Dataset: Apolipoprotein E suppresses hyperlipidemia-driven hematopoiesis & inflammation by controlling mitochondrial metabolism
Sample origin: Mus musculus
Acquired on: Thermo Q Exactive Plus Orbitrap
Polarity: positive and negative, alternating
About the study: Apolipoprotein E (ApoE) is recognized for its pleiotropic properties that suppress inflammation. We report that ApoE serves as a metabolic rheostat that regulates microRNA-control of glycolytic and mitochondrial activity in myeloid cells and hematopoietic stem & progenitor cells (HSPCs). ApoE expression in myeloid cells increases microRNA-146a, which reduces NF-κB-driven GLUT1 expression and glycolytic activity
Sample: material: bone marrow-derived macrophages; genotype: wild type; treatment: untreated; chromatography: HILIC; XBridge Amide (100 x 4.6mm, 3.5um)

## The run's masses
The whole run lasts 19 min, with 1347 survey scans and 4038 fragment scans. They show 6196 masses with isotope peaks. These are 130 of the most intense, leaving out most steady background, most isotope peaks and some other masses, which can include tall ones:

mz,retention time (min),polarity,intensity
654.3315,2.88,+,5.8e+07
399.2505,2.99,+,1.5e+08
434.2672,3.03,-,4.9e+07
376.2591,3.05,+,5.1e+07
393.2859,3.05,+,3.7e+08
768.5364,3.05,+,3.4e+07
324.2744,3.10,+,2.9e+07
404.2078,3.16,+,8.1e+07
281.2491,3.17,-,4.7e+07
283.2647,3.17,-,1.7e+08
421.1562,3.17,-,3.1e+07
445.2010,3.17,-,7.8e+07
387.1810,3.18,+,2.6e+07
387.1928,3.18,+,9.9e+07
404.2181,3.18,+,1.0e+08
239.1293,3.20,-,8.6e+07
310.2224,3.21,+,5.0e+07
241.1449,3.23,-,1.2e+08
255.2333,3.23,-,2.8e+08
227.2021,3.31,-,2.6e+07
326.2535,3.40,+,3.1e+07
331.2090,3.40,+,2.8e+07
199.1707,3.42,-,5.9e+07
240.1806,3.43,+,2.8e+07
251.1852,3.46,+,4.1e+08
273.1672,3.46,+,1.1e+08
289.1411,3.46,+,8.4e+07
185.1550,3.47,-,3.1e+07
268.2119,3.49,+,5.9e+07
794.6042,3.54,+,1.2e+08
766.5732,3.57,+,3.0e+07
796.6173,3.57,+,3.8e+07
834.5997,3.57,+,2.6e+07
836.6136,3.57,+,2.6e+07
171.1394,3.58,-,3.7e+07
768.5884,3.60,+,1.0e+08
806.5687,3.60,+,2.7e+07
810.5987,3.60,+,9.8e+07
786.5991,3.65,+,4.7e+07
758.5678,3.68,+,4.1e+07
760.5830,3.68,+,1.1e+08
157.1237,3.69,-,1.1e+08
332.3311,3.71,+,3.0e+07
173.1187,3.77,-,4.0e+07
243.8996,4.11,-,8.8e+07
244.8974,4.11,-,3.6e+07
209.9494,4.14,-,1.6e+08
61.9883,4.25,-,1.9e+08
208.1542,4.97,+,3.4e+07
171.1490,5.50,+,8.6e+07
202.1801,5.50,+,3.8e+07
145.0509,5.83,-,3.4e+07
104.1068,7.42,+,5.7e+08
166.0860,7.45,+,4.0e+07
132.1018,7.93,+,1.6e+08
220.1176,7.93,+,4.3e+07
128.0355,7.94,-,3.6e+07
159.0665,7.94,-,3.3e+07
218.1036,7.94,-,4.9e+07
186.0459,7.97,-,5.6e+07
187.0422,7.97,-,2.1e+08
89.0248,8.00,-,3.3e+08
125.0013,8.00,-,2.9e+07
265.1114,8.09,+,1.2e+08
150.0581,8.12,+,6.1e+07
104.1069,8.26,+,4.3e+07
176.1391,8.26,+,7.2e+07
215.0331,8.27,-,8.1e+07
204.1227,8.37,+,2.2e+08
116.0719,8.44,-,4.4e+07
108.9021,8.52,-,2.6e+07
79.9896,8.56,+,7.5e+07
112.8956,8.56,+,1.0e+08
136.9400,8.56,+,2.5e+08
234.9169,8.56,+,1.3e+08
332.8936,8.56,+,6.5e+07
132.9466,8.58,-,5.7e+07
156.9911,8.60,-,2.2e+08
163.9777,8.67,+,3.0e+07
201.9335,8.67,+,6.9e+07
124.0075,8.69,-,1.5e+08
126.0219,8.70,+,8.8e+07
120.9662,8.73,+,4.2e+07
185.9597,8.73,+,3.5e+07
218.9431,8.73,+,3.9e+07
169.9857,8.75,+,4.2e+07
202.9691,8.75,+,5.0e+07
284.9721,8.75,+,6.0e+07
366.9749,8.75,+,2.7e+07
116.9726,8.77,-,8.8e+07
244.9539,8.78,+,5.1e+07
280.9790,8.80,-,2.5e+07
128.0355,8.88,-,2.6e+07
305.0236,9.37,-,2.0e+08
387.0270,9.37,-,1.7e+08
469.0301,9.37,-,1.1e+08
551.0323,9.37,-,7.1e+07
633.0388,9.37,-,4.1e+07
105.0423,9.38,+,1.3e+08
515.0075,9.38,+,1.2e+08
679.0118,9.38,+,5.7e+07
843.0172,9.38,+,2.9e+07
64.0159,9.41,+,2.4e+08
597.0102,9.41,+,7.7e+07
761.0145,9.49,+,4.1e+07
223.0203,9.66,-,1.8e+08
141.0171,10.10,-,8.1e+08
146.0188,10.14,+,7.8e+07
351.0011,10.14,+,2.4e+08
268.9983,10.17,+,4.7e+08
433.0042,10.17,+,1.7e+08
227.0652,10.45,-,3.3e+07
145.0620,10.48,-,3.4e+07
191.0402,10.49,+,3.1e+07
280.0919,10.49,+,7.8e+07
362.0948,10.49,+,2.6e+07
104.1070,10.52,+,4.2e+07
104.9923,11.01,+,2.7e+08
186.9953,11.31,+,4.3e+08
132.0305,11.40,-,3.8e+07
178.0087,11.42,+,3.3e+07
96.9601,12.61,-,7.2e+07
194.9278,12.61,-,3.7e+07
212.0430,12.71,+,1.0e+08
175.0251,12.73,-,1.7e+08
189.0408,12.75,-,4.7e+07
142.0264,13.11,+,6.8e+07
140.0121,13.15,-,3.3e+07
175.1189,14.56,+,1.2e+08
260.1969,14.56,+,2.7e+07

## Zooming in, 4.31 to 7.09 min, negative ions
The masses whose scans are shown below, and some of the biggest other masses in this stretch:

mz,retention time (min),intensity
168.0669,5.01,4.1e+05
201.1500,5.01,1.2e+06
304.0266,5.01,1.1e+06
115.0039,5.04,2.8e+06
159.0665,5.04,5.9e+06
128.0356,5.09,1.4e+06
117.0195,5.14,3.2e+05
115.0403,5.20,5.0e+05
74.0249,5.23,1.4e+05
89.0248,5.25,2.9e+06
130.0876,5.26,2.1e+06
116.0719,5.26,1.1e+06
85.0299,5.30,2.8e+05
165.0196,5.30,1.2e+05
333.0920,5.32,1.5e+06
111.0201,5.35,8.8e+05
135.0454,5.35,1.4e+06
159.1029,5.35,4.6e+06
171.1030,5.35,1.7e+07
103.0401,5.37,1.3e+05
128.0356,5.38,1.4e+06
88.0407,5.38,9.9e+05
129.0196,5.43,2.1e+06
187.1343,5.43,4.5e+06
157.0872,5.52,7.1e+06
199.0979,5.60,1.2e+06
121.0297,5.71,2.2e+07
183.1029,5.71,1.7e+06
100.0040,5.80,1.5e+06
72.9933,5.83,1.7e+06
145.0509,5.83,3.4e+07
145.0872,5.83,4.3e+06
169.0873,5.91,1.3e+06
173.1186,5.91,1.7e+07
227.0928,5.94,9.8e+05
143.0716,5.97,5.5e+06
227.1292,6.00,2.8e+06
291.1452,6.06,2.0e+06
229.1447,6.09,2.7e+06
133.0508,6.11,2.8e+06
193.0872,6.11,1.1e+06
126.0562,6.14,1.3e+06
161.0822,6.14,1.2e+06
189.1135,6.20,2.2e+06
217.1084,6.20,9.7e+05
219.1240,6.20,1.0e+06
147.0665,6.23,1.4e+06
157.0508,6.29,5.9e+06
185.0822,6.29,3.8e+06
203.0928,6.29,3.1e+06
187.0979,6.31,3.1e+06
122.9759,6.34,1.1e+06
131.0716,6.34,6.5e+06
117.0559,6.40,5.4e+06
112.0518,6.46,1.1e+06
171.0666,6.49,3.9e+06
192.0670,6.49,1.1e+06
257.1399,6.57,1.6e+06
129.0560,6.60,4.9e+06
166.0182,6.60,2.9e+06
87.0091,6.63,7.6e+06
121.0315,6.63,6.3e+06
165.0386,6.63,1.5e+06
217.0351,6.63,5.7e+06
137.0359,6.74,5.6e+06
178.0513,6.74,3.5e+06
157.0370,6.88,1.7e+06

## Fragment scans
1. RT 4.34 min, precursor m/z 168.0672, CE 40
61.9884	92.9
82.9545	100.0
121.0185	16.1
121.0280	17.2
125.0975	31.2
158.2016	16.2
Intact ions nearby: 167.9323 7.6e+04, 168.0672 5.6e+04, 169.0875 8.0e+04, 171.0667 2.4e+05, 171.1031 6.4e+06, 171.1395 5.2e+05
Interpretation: Best ion formula, uncertain: C8H10NO3-. This scan alone may not settle the call. Much of the strong signal is not assigned to this ion. The spectrum may be mixed.

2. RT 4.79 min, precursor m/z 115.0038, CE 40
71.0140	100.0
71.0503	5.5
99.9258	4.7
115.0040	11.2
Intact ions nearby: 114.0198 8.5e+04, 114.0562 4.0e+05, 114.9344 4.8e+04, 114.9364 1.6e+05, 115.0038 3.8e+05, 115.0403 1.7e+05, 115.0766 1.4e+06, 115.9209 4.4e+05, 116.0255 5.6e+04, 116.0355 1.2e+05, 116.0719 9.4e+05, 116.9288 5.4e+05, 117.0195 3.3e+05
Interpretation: Ion C4H3O4-, likely [M-H]- of C4H4O4; structure open.
Ranked candidates for C4H4O4 [M-H]-: Fumaric acid, O=C(O)C=CC(=O)O 0.19; 3-hydroxy-4-oxobut-2-enoic acid, O=CC(O)=CC(=O)O 0.07; 2-oxooxetane-3-carboxylic acid, O=C(O)C1COC1=O 0.03; something else 0.71
Peaks: 115.0040 = C4H3O4- (precursor); 71.0140 = C3H3O2- loss of CO2

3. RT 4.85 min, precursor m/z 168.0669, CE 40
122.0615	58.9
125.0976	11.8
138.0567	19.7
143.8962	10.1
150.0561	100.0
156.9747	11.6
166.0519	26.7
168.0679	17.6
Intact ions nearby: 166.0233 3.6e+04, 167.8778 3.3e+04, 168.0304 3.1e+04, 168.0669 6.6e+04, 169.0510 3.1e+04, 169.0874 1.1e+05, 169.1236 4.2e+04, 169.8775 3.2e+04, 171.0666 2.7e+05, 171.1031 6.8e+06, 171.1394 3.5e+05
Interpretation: Ion formula C8H10NO3-; adduct and structure open.
Peaks: 168.0679 = C8H10NO3- (precursor); 150.0561 = C8H8NO2- loss of H2O; 138.0567 = C7H8NO2- loss of CH2O; 122.0615 = C7H8NO- loss of CH2O2

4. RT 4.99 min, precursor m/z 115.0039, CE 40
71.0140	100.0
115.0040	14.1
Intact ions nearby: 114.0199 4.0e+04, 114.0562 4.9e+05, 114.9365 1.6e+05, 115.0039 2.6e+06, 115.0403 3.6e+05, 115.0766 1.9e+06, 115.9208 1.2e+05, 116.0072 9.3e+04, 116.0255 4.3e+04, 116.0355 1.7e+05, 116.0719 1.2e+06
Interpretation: Ion C4H3O4-, likely [M-H]- of C4H4O4; structure open. This scan alone may not settle the call.
Ranked candidates for C4H4O4 [M-H]-: Fumaric acid, O=C(O)C=CC(=O)O 0.37; 2-oxooxetane-3-carboxylic acid, O=C(O)C1COC1=O 0.09; 3-hydroxy-4-oxobut-2-enoic acid, O=CC(O)=CC(=O)O 0.05; something else 0.49
Peaks: 115.0040 = C4H3O4- (precursor); 71.0140 = C3H3O2- loss of CO2

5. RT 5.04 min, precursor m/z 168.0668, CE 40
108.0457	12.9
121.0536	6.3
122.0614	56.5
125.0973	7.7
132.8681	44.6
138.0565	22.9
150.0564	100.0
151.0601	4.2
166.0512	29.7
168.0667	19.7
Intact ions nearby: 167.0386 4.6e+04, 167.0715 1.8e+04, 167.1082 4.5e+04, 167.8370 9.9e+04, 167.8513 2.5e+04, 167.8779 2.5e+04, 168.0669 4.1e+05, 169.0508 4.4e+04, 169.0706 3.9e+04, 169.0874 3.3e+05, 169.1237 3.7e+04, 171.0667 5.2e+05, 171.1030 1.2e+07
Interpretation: pyridoxine, C8H11NO3, [M-H]-, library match (level 2). SMILES Cc1ncc(CO)c(CO)c1O.
Peaks: 168.0667 = C8H10NO3- (precursor); 150.0564 = C8H8NO2- loss of H2O; 138.0565 = C7H8NO2- loss of CH2O; 122.0614 = C7H8NO- loss of CH2O2; 108.0457 = C6H6NO- loss of C2H4O2

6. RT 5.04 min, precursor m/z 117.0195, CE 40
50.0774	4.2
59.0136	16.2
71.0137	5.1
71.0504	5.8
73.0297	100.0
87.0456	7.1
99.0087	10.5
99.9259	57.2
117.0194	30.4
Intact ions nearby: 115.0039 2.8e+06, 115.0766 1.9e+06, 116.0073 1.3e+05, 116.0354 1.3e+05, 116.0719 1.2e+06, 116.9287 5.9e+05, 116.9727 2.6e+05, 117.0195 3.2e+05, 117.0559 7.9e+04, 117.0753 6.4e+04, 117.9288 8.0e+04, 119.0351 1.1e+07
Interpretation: Ion formula C4H5O4-; adduct and structure open.
Peaks: 117.0194 = C4H5O4- (precursor); 99.0087 = C4H3O3- loss of H2O; 73.0297 = C3H5O2- loss of CO2; 71.0137 = C3H3O2- loss of CH2O2; 59.0136 = C2H3O2- loss of C2H2O2

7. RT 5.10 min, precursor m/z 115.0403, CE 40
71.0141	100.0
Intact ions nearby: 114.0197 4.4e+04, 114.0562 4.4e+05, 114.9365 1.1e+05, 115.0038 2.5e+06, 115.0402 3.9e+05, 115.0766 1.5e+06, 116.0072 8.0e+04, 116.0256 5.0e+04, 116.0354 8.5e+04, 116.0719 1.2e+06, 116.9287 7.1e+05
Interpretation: Ion C5H7O3-, likely [M-H]- of C5H8O3; structure open. The spectrum may be mixed.
Ranked candidates for C5H8O3 [M-H]-: 4-hydroxy-3-methylbut-2-enoic acid, CC(=CC(=O)O)CO 0.22; 2-Oxopentanoic acid, CCCC(=O)C(=O)O 0.10; 4-methyloxetane-2-carboxylic acid, CC1CC(C(=O)O)O1 0.09; Hydroxyethyl acrylate, C=CC(=O)OCCO 0.05; something else 0.54
Peaks: 71.0141 = C3H3O2- loss of C2H4O

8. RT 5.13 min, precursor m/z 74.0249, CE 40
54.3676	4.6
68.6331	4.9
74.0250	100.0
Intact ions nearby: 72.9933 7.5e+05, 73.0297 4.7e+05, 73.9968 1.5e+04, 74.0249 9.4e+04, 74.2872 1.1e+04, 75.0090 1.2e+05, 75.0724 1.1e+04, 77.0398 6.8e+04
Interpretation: Ion formula C2H4NO2-; adduct and structure open. May be an in-source fragment.

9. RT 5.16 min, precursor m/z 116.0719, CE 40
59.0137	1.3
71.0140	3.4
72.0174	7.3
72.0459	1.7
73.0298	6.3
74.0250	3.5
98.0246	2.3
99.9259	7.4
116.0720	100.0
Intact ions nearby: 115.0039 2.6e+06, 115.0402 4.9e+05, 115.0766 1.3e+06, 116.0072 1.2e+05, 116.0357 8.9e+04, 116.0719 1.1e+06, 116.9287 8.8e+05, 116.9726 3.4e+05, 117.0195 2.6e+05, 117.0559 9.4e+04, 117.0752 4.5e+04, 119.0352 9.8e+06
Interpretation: Ion formula C5H10NO2-; adduct and structure open.

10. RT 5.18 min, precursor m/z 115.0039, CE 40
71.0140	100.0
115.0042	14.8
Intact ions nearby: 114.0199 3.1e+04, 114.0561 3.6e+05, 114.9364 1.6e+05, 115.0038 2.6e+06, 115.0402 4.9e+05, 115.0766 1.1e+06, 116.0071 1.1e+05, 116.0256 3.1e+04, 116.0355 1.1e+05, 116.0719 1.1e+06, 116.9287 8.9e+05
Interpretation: Ion C4H3O4-, likely [M-H]- of C4H4O4; structure open.
Ranked candidates for C4H4O4 [M-H]-: Fumaric acid, O=C(O)C=CC(=O)O 0.47; 2-methyl-3-oxooxirane-2-carboxylic acid, CC1(C(=O)O)OC1=O 0.07; 3-hydroxy-4-oxobut-2-enoic acid, O=CC(O)=CC(=O)O 0.06; something else 0.40
Peaks: 115.0042 = C4H3O4- (precursor); 71.0140 = C3H3O2- loss of CO2

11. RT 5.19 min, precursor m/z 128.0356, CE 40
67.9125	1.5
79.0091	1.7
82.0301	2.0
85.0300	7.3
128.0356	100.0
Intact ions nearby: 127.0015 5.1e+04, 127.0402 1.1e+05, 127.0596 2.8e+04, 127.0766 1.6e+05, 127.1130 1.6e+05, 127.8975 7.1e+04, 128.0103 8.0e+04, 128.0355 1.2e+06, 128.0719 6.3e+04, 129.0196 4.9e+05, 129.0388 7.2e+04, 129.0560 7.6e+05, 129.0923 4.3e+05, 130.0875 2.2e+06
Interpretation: Ion formula C5H6NO3-; adduct and structure open.
Peaks: 128.0356 = C5H6NO3- (precursor); 85.0300 = C4H5O2- loss of HNCO; 82.0301 = C4H4NO- loss of CH2O2

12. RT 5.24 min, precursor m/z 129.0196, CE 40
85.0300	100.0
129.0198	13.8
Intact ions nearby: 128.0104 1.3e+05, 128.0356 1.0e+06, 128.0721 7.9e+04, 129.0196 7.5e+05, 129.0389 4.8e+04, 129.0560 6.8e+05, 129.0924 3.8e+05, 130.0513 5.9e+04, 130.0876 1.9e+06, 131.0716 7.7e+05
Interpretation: Ion C5H5O4-, likely [M-H]- of C5H6O4; structure open.
Ranked candidates for C5H6O4 [M-H]-: Citraconic acid, CC(=CC(=O)O)C(=O)O 0.21; 2-methyl-3,4-dioxobutanoic acid, CC(C(=O)O)C(=O)C=O 0.07; O=C1CCC(C(=O)O)O1 0.04; 2,5-dioxopentanoic acid, O=CCCC(=O)C(=O)O 0.04; something else 0.64
Peaks: 129.0198 = C5H5O4- (precursor); 85.0300 = C4H5O2- loss of CO2

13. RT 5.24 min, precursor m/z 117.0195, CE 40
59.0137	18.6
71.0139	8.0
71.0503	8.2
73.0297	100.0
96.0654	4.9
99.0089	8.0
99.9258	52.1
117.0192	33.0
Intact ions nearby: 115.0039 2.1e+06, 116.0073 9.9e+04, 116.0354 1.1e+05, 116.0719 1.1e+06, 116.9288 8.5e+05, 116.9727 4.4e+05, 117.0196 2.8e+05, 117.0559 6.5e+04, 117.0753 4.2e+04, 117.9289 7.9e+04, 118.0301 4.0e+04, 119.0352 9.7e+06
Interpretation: Ion formula C4H5O4-; adduct and structure open.
Peaks: 117.0192 = C4H5O4- (precursor); 99.0089 = C4H3O3- loss of H2O; 73.0297 = C3H5O2- loss of CO2; 71.0139 = C3H3O2- loss of CH2O2; 59.0137 = C2H3O2- loss of C2H2O2

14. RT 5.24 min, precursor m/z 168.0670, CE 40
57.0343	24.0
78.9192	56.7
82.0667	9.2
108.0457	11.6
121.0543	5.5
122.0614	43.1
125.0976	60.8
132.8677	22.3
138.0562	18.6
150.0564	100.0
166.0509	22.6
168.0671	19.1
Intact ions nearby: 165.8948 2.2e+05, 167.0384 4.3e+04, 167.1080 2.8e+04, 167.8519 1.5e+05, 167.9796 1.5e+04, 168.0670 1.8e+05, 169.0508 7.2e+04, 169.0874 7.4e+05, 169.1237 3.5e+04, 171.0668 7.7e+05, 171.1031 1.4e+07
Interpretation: Ion formula C8H10NO3-; adduct and structure open.
Peaks: 168.0671 = C8H10NO3- (precursor); 150.0564 = C8H8NO2- loss of H2O; 138.0562 = C7H8NO2- loss of CH2O; 122.0614 = C7H8NO- loss of CH2O2; 108.0457 = C6H6NO- loss of C2H4O2; 82.0667 = C5H8N- loss of C3H2O3; 57.0343 = C3H5O- loss of C5H5NO2

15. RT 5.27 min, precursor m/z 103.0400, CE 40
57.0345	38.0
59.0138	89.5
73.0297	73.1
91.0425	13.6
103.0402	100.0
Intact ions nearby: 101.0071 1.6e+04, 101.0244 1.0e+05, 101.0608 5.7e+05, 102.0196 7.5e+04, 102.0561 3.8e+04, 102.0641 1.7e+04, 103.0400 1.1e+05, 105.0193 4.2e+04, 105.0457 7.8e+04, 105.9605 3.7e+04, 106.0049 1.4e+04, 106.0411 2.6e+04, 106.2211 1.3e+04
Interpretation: Ion formula C4H7O3-; adduct and structure open. Likely class: Organooxygen compounds.
Peaks: 103.0402 = C4H7O3- (precursor); 73.0297 = C3H5O2- loss of CH2O; 59.0138 = C2H3O2- loss of C2H4O; 57.0345 = C3H5O- loss of CH2O2

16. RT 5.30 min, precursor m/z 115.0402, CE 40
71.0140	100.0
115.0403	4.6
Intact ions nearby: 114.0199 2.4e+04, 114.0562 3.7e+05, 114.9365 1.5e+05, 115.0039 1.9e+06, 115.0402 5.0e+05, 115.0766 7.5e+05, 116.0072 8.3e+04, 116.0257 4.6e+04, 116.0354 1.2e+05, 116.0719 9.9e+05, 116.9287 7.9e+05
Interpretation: Ion C5H7O3-, likely [M-H]- of C5H8O3; structure open.
Ranked candidates for C5H8O3 [M-H]-: 3-ethenoxypropanoic acid, C=COCCC(=O)O 0.06; 3-hydroxycyclobutane-1-carboxylic acid, O=C(O)C1CC(O)C1 0.05; 4-methyloxetane-2-carboxylic acid, CC1CC(C(=O)O)O1 0.04; 3-hydroxy-2-methylidenebutanoic acid, C=C(C(=O)O)C(C)O 0.03; something else 0.82
Peaks: 115.0403 = C5H7O3- (precursor); 71.0140 = C3H3O2- loss of C2H4O

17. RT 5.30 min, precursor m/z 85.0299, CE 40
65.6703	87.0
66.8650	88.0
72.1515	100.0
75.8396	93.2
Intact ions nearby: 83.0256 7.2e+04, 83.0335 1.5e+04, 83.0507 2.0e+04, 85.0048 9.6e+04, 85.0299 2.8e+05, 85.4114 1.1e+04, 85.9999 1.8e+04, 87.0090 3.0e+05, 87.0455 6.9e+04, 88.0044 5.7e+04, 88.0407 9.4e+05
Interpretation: Ion formula C4H5O2-; adduct and structure open. Another ion of the same compound would help confirm this. Much of the strong signal is not assigned to this ion.

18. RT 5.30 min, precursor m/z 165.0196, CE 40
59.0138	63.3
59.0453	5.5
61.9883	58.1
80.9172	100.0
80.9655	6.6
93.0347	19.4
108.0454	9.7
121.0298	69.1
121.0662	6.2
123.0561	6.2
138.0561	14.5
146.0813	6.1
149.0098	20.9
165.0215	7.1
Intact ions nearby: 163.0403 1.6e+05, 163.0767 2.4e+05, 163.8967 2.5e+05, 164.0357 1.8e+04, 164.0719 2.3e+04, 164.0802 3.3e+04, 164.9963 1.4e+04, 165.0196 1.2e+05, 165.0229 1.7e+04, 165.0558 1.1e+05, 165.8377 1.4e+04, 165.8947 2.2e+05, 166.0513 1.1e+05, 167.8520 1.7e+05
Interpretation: Ion formula C8H5O4-; adduct and structure open. Much of the strong signal is not assigned to this ion. The spectrum may be mixed.

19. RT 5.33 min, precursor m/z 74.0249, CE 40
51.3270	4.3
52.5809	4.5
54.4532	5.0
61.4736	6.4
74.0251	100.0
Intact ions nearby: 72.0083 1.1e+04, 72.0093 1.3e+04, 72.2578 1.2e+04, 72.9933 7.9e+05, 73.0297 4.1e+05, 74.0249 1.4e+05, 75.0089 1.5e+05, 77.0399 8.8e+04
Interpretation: Best ion formula, uncertain: C2H4NO2-. May be an in-source fragment.

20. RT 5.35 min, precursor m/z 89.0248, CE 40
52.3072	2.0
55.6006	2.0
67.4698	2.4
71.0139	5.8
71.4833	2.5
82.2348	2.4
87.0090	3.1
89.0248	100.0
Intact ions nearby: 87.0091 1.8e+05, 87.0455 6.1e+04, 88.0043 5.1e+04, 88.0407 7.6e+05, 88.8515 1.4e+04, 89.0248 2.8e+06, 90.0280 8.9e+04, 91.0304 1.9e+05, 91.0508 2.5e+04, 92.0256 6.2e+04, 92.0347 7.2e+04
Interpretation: Ion formula C3H5O3-; adduct and structure open. This scan alone may not settle the call.

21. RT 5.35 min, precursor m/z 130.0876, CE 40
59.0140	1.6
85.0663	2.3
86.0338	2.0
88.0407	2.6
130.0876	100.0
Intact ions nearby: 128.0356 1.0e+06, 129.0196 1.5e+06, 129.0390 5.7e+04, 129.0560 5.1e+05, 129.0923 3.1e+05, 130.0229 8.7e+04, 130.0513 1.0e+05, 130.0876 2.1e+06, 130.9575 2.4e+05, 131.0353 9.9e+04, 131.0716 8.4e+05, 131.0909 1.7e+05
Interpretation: Ion C6H12NO2-, likely [M-H]- of C6H13NO2; structure open.
Peaks: 130.0876 = C6H12NO2- (precursor); 88.0407 = C3H6NO2- loss of C3H6; 85.0663 = C5H9O- loss of CH3NO; 59.0140 = C2H3O2- loss of C4H9N

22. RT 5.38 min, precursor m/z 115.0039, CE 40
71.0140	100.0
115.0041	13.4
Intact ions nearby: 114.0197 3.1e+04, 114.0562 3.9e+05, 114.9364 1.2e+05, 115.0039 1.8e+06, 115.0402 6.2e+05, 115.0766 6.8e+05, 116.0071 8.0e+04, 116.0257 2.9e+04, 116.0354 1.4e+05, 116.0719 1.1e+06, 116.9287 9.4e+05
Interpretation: Ion formula C4H3O4-; adduct and structure open.
Ranked candidates for C4H4O4 [M-H]-: Fumaric acid, O=C(O)C=CC(=O)O 0.15; something else 0.85
Peaks: 115.0041 = C4H3O4- (precursor); 71.0140 = C3H3O2- loss of CO2

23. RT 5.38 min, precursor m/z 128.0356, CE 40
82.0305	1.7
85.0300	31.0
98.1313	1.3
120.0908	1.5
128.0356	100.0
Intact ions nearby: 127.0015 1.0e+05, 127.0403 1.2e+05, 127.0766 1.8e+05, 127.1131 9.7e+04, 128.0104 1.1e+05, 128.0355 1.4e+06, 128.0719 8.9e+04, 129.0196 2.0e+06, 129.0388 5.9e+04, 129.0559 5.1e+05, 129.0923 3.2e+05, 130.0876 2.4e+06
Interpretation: Ion formula C5H6NO3-; adduct and structure open.
Peaks: 128.0356 = C5H6NO3- (precursor); 85.0300 = C4H5O2- loss of HNCO; 82.0305 = C4H4NO- loss of CH2O2

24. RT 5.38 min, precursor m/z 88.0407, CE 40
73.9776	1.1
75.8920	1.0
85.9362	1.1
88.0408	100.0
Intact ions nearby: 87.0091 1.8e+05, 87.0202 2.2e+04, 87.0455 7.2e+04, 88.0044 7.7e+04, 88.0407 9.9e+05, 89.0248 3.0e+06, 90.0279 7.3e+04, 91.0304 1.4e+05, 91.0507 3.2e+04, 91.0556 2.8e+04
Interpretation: Best ion formula, uncertain: C3H6NO2-.

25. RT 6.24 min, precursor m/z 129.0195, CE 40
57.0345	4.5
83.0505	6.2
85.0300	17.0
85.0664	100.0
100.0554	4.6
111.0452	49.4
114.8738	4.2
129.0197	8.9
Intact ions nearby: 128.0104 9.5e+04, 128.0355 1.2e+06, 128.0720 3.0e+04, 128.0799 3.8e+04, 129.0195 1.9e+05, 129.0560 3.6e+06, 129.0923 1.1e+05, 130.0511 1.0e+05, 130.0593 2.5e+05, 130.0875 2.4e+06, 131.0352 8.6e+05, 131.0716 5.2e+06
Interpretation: Ion C5H5O4-, likely [M-H]- of C5H6O4; structure open. Much of the strong signal is not assigned to this ion. The spectrum may be mixed.

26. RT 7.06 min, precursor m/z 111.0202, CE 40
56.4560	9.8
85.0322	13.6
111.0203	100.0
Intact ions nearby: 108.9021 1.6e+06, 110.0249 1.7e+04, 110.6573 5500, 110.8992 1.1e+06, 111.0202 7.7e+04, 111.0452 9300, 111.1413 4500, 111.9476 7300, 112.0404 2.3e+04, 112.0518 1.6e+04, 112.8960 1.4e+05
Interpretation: Ion formula C4H3N2O2-; adduct and structure open. This scan alone may not settle the call. The spectrum may be mixed.

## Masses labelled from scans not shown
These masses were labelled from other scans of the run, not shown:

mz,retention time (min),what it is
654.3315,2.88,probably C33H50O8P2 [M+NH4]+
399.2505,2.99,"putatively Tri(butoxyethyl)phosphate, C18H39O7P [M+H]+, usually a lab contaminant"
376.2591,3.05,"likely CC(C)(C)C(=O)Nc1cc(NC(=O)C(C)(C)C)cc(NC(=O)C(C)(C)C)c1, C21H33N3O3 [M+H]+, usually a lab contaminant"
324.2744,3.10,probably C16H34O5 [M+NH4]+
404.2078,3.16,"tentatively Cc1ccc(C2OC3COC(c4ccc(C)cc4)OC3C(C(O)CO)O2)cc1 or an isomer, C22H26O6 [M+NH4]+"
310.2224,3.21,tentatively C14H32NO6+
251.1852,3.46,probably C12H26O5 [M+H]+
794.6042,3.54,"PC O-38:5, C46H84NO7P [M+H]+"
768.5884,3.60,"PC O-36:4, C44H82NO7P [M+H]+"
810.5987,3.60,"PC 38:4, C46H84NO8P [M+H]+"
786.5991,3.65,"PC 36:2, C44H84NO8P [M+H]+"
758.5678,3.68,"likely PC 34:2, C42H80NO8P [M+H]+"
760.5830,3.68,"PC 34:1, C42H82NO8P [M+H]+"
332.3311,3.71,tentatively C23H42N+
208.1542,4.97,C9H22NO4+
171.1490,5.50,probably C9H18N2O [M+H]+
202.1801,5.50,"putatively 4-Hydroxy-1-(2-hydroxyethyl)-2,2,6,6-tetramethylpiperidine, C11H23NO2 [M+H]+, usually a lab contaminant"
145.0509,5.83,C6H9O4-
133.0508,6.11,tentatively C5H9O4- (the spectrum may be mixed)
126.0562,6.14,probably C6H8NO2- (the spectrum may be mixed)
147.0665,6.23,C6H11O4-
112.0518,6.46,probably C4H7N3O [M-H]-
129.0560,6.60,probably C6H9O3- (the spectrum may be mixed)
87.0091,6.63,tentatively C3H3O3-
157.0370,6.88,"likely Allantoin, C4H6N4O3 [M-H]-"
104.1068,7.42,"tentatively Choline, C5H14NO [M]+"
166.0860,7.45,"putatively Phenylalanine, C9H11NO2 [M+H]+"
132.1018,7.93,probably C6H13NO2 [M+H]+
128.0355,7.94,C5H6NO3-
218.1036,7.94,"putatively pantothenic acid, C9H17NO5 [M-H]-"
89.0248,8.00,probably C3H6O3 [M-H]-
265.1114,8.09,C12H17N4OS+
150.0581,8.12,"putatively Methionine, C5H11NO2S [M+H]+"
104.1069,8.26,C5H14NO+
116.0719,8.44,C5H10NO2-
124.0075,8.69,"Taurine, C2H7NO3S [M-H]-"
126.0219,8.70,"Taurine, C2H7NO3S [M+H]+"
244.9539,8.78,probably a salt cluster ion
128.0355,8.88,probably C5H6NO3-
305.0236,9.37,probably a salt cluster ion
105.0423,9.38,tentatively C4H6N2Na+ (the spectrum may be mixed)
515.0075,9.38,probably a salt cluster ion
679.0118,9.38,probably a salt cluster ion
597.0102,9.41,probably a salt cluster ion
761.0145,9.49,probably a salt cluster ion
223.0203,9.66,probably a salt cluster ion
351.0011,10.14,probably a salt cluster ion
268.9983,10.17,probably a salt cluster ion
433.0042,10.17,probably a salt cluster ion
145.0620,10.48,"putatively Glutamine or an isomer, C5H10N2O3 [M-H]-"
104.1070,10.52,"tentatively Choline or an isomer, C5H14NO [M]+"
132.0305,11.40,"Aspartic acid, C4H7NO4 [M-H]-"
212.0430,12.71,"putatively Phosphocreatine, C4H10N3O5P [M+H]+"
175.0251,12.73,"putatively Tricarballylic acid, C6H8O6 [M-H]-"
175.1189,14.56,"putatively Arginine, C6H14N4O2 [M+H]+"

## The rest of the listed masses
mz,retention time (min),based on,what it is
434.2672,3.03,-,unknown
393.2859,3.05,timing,"probably [M+NH4]+ of the molecule that gives 376.2591 (C21H33N3O3), usually a lab contaminant"
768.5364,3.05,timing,"probably [2M+NH4]+ of the molecule that gives 376.2591 (C21H33N3O3), usually a lab contaminant"
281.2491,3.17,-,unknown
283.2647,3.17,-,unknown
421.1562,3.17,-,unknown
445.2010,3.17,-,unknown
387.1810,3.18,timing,probably [M+H]+ of the molecule that gives 404.2078 (C22H26O6)
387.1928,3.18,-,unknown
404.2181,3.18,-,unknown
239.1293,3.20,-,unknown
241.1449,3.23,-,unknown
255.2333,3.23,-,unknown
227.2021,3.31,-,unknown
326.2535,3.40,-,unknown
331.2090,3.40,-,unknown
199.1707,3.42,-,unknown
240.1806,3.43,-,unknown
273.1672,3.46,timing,probably [M+Na]+ of the molecule that gives 251.1852 (C12H26O5)
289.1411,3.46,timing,probably [M+K]+ of the molecule that gives 251.1852 (C12H26O5)
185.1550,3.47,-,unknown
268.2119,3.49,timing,probably [M+NH4]+ of the molecule that gives 251.1852 (C12H26O5)
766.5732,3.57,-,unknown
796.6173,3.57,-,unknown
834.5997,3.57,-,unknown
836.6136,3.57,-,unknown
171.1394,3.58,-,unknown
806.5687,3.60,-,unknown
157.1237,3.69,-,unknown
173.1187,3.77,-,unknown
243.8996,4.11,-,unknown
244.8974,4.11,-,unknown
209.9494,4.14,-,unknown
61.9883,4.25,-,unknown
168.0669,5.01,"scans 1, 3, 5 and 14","putatively pyridoxine, C8H11NO3 [M-H]-"
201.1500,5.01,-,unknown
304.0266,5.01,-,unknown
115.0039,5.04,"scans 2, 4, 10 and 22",probably C4H4O4 [M-H]-
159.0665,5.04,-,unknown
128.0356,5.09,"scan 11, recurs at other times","C5H6NO3- (perhaps background, or a peak's tail)"
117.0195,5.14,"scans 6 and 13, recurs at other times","C4H5O4- (perhaps background, or a peak's tail)"
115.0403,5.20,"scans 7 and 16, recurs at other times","probably C5H8O3 [M-H]- (the spectrum may be mixed) (perhaps background, or a peak's tail)"
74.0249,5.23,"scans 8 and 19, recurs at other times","probably C2H4NO2- (perhaps background, or a peak's tail)"
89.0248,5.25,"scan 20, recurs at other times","probably C3H5O3- (perhaps background, or a peak's tail)"
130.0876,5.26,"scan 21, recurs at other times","probably C6H13NO2 [M-H]- (perhaps background, or a peak's tail)"
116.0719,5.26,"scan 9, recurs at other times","probably C5H10NO2- (perhaps background, or a peak's tail)"
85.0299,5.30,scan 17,probably C4H5O2- (the spectrum may be mixed)
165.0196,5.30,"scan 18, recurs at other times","probably C8H5O4- (the spectrum may be mixed) (perhaps background, or a peak's tail)"
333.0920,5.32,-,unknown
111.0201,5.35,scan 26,probably C4H3N2O2- (the spectrum may be mixed)
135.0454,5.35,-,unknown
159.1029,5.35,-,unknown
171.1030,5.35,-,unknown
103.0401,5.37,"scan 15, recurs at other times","C4H7O3- (perhaps background, or a peak's tail)"
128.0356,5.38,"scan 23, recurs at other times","C5H6NO3- (perhaps background, or a peak's tail)"
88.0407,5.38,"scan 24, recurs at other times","tentatively C3H6NO2- (perhaps background, or a peak's tail)"
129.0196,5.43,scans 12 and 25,probably C5H6O4 [M-H]-
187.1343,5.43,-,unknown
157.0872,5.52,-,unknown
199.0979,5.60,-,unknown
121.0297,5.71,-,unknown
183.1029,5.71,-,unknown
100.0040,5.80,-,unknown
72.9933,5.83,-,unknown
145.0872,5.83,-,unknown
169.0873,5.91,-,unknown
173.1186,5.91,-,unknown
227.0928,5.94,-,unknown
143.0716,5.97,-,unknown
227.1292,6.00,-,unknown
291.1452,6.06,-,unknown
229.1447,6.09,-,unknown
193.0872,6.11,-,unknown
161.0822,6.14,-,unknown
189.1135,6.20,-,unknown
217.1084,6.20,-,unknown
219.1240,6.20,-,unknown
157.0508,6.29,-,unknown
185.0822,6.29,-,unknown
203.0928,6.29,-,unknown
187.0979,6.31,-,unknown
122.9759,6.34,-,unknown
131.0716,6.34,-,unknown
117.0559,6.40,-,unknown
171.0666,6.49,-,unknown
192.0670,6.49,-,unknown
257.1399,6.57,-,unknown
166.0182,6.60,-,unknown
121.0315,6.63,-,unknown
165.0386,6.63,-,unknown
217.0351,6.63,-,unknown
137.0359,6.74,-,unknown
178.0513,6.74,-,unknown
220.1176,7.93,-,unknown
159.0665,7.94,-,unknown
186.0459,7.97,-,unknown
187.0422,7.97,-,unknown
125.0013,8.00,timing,probably [M+Cl]- of the molecule that gives 89.0248 (C3H6O3)
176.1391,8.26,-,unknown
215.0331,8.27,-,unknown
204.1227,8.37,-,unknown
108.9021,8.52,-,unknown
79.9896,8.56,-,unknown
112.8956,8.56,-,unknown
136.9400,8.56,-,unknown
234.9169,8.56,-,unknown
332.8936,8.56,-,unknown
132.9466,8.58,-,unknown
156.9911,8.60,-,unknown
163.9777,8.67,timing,probably [M+K]+ of the molecule that gives 126.0219 (Taurine)
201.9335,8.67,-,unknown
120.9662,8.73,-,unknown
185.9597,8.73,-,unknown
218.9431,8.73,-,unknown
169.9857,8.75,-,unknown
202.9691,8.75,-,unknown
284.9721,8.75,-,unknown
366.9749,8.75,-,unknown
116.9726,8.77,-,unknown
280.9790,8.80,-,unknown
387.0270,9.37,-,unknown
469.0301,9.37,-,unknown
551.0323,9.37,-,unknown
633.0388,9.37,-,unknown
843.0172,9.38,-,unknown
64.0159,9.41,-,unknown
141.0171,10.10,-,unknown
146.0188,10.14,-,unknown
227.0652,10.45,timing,probably [M-H+CH3COONa]- of the molecule that gives 145.0620 (putatively Glutamine or an isomer)
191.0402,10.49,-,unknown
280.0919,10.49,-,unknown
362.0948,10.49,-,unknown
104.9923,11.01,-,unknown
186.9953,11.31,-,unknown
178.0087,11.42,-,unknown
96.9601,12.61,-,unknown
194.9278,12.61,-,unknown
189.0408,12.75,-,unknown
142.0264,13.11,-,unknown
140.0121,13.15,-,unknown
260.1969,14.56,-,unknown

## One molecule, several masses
- At 3.05 min, 3 masses probably come from one molecule, likely CC(C)(C)C(=O)Nc1cc(NC(=O)C(C)(C)C)cc(NC(=O)C(C)(C)C)c1 (C21H33N3O3), usually a lab contaminant: 376.2591 [M+H]+, 393.2859 [M+NH4]+ and 768.5364 [2M+NH4]+.
- At 3.16 min, 2 masses probably come from one molecule, tentatively Cc1ccc(C2OC3COC(c4ccc(C)cc4)OC3C(C(O)CO)O2)cc1 or an isomer (C22H26O6): 404.2078 [M+NH4]+ and 387.1810 [M+H]+.
- At 3.46 min, 4 masses probably come from one molecule, C12H26O5: 251.1852 [M+H]+, 273.1672 [M+Na]+, 268.2119 [M+NH4]+ and 289.1411 [M+K]+.
- At 8.00 min, 2 masses probably come from one molecule, C3H6O3: 89.0248 [M-H]- and 125.0013 [M+Cl]-.
- At 8.70 min, 2 masses probably come from one molecule, Taurine (C2H7NO3S): 126.0219 [M+H]+ and 163.9777 [M+K]+.
- At 10.48 min, 2 masses probably come from one molecule, putatively Glutamine or an isomer (C5H10N2O3): 145.0620 [M-H]- and 227.0652 [M-H+CH3COONa]-.